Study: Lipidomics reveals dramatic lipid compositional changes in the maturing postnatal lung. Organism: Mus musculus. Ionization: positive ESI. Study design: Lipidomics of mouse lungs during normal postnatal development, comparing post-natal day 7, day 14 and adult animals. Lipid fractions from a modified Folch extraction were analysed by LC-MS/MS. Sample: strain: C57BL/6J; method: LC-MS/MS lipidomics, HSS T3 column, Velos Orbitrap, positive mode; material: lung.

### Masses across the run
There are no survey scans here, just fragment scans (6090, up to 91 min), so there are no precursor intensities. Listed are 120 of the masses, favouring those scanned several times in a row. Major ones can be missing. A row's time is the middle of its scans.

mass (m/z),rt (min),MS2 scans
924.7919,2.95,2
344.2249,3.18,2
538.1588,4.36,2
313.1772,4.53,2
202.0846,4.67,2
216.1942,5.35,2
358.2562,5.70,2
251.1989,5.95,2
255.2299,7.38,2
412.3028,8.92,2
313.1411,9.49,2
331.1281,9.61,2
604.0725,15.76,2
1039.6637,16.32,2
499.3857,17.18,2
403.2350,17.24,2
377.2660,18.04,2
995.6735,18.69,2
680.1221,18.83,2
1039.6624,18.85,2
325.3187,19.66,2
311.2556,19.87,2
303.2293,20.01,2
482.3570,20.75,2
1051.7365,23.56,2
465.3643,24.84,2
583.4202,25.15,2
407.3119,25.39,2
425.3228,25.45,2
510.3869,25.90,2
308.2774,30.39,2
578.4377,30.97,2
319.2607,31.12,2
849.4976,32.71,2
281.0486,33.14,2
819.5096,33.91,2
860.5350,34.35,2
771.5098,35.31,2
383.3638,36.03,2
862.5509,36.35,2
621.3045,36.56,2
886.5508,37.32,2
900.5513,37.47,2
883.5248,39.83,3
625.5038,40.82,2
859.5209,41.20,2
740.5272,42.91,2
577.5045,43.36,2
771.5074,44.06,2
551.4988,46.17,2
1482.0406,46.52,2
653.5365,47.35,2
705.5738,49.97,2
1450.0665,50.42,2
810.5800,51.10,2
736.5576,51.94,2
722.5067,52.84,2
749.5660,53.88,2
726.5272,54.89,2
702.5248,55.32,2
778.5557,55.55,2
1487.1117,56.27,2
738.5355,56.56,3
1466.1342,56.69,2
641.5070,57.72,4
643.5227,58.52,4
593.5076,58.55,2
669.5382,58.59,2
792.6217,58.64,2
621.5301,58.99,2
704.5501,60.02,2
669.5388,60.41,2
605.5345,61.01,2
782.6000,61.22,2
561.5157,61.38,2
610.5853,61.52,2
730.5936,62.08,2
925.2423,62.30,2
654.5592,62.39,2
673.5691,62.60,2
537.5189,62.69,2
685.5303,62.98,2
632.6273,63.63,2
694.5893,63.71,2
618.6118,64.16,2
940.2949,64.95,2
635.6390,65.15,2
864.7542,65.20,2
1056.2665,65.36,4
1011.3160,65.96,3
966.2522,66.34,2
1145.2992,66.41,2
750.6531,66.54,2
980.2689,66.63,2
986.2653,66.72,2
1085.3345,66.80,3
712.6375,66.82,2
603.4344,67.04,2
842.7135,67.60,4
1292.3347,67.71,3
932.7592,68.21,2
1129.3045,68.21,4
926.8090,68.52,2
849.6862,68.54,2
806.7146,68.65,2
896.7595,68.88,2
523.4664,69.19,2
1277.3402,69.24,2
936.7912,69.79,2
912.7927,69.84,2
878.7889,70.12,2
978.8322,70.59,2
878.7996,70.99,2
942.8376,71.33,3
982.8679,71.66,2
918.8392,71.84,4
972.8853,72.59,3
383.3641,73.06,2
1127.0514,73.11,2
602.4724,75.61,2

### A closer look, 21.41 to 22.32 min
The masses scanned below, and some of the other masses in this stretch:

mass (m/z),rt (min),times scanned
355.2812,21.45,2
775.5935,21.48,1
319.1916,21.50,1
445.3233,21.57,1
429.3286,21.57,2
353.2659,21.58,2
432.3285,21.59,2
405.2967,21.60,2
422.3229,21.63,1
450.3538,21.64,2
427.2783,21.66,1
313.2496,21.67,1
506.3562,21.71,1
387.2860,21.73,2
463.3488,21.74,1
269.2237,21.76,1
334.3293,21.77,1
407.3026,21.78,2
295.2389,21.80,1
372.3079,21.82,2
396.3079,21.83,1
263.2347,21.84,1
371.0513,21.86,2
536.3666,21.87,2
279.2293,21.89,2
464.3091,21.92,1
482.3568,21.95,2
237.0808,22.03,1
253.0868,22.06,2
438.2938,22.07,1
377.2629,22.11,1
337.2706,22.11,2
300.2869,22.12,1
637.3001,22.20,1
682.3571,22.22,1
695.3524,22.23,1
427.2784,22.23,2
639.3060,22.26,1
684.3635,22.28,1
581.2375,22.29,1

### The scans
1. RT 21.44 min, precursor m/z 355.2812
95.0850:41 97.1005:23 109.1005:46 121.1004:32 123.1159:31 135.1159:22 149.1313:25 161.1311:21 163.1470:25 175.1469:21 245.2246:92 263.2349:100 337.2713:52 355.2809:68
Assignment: C21H38O4, seen as [M+H]+: MG 18:2. Class: monoacylglycerol.

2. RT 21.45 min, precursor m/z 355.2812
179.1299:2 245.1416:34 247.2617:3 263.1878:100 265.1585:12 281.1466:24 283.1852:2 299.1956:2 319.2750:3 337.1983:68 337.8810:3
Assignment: Composition C21H39O4+; not identified further. A better scan would help confirm this. Some main peaks are unassigned, so the spectrum may be mixed.

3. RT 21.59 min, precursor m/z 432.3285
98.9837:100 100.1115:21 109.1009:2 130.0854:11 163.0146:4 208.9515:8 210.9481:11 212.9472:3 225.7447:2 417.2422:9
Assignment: Small ions: 130.0854 C6H12NO2+, 100.1115 C6H14N+.

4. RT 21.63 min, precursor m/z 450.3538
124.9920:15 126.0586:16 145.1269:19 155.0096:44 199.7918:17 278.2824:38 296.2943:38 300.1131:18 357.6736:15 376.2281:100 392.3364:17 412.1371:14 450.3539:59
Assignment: Ion formula probably C27H48NO4+. Some main peaks are unassigned, so the spectrum may be mixed.

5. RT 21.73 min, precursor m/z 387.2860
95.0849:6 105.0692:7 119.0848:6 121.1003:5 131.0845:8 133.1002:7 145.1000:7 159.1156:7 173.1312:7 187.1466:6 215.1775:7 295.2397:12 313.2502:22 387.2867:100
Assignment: Tentatively the lipid MG 22:5 (C25H40O4, [M+H-H2O]+). (p = 0.53)

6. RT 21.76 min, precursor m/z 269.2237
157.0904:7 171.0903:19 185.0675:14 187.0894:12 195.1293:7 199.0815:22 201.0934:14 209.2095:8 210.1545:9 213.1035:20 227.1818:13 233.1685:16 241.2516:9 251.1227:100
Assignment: Ion formula probably C20H29+. Another ion of the same compound would help confirm this. Some main peaks are unassigned, so the spectrum may be mixed.

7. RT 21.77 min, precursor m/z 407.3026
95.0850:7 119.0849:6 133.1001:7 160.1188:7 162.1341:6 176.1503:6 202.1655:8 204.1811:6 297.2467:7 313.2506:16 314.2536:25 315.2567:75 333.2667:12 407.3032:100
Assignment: Small ions: 133.1001 C10H13+, 119.0849 C9H11+, 95.0850 C7H11+.

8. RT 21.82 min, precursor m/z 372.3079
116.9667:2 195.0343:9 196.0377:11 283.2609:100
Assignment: Candidate ion formulas, none certain: C21H42NO4+ 0.76.

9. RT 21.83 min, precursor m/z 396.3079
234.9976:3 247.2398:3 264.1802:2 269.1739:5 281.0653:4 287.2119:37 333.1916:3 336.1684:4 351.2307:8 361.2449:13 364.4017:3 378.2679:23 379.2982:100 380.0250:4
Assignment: Ion formula probably C23H42NO4+. Some main peaks are unassigned, so the spectrum may be mixed.

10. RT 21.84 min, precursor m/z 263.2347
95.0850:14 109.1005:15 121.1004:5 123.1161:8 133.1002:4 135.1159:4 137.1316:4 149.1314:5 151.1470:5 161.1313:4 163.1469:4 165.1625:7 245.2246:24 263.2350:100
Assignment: Neutral losses: H2O to 245.2246. Composition C18H31O+; not identified further. (p = 1.00) Likely class: Fatty Acyls.

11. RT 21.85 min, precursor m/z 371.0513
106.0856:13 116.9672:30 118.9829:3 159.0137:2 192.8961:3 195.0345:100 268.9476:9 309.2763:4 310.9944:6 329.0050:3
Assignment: Likely metal adduct ion. (p = 0.78)

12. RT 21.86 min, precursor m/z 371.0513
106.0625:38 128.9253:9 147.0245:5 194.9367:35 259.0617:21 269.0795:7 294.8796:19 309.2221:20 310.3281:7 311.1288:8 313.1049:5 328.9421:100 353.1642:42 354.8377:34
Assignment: Likely metal adduct ion. A better scan would help confirm this. (p = 0.76)

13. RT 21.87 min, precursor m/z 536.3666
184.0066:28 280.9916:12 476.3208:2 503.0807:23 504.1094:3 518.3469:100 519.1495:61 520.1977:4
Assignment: Composition C27H55NO7P+; not identified further. A better scan would help confirm this. Some main peaks are unassigned, so the spectrum may be mixed.

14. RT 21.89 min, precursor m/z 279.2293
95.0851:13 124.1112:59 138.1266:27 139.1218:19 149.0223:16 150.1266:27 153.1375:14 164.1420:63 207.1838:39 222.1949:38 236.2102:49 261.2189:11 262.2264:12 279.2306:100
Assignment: Neutral losses: H2O to 261.2189. Ion formula probably C18H31O2+. Some main peaks are unassigned, so the spectrum may be mixed.

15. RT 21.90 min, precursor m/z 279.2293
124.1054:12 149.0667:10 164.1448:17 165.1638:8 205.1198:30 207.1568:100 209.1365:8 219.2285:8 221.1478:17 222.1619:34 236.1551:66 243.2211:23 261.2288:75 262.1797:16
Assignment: Ion formula probably C18H31O2+. A better scan would help confirm this. Some main peaks are unassigned, so the spectrum may be mixed.

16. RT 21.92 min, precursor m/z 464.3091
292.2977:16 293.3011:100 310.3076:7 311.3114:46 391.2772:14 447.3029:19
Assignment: Composition C23H47NO6P+; not identified further. Some main peaks are unassigned, so the spectrum may be mixed.

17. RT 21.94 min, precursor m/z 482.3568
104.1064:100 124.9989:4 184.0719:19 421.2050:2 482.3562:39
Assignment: Peaks explained: 184.0719 C5H15NO4P+, 104.1064 C5H14NO+. Likely the lipid LPC O-16:0 (C24H52NO6P, [M+H]+). (p = 0.84)

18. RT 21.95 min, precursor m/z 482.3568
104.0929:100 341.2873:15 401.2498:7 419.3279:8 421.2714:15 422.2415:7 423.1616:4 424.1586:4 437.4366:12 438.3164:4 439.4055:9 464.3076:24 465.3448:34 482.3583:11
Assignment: Composition C24H53NO6P+; not identified further. A better scan would help confirm this.

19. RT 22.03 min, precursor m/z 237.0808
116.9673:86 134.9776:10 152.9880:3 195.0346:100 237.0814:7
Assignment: Likely inorganic or metal-containing ion. (p = 0.93)

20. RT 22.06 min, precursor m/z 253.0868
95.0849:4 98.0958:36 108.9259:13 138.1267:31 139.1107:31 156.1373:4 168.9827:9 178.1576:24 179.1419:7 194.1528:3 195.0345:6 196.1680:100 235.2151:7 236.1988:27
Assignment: Small ions: 139.1107 C9H15O+.

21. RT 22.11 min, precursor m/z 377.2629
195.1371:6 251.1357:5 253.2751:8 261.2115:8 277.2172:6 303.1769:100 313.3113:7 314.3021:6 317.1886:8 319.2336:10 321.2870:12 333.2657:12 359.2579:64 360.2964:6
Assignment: Composition C21H38NaO4+; not identified further. Another ion of the same compound would help confirm this.

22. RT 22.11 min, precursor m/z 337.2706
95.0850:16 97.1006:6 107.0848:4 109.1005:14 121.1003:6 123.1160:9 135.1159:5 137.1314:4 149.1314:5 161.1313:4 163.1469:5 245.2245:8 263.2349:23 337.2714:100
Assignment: Fragment formulas: 263.2349 C18H31O+, 123.1160 C9H15+, 109.1005 C8H13+, 95.0850 C7H11+. Likely the lipid MG 18:2 (C21H38O4, [M+H-H2O]+). (p = 0.72)

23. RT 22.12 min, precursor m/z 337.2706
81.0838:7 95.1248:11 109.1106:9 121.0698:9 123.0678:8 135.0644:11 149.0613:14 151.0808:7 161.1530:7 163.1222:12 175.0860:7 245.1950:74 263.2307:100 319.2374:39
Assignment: Ion formula probably C21H37O3+. Some main peaks are unassigned, so the spectrum may be mixed.

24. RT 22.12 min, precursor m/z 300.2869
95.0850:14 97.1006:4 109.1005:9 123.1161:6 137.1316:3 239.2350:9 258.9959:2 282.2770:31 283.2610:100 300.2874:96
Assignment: Neutral losses: NH3 to 283.2610, H2O to 282.2770. Likely Palmitoylethanolamide, CCCCCCCCCCCCCCCC(=O)NCCO or a close isomer (C18H37NO2, [M+H]+). (p = 0.75) Likely class: Organonitrogen compounds.

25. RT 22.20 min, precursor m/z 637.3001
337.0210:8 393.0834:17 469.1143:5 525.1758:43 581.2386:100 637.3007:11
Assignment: Neutral losses: C4H8 to 581.2386. Candidate ion formulas, none certain: C28H46N4NaO11+ 0.13.

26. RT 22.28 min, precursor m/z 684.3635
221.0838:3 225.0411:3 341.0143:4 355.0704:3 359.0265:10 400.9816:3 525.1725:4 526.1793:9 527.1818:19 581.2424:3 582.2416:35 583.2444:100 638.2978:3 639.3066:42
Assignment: Likely siloxane background ion. A better scan would help confirm this. (p = 0.93)

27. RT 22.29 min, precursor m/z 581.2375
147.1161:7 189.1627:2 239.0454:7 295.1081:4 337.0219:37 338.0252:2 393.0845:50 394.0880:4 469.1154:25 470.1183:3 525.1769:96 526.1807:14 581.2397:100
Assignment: Neutral losses: C4H8 to 525.1769. Small ions: 147.1161 C11H15+.

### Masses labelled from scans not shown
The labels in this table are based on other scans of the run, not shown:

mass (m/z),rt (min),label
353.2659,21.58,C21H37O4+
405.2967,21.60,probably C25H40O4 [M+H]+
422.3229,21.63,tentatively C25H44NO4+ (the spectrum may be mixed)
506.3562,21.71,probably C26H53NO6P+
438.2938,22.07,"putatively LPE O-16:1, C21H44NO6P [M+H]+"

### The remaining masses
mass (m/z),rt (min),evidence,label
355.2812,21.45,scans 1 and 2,"putatively MG 18:2, C21H38O4 [M+H]+"
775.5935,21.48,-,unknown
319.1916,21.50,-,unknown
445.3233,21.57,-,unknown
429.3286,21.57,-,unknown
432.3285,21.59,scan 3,unknown
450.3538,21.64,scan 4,tentatively C27H48NO4+ (the spectrum may be mixed)
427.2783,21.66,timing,probably [M+Na]+ of the molecule that gives 405.2967 (C25H40O4)
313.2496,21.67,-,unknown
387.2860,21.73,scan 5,"tentatively MG 22:5, C25H40O4 [M+H-H2O]+"
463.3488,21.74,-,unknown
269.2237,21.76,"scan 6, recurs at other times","tentatively C20H29+ (the spectrum may be mixed) (perhaps background, or a peak's tail)"
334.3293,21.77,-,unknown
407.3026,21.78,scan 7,unknown
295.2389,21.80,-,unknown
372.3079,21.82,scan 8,unknown
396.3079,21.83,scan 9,tentatively C23H42NO4+ (the spectrum may be mixed)
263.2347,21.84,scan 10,C18H31O+
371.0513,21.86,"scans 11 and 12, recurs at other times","probably a metal adduct ion (perhaps background, or a peak's tail)"
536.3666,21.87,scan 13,probably C27H55NO7P+ (the spectrum may be mixed)
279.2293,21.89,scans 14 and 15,tentatively C18H31O2+ (the spectrum may be mixed)
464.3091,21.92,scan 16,probably C23H47NO6P+ (the spectrum may be mixed)
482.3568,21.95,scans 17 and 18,"likely LPC O-16:0, C24H52NO6P [M+H]+"
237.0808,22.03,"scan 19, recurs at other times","probably an inorganic or metal-containing ion (perhaps background, or a peak's tail)"
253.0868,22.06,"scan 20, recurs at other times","unknown (perhaps background, or a peak's tail)"
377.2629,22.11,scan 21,probably C21H38NaO4+
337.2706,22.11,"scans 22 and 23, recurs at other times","likely MG 18:2, C21H38O4 [M+H-H2O]+ (perhaps background, or a peak's tail)"
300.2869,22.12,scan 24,"likely Palmitoylethanolamide or an isomer, C18H37NO2 [M+H]+"
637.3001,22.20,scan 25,unknown
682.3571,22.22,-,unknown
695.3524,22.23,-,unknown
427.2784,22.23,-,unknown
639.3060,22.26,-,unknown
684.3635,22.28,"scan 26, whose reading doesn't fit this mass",unknown
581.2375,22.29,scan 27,unknown

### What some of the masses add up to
- At 21.60 min, 2 masses probably come from one molecule, C25H40O4: 405.2967 [M+H]+ and 427.2783 [M+Na]+.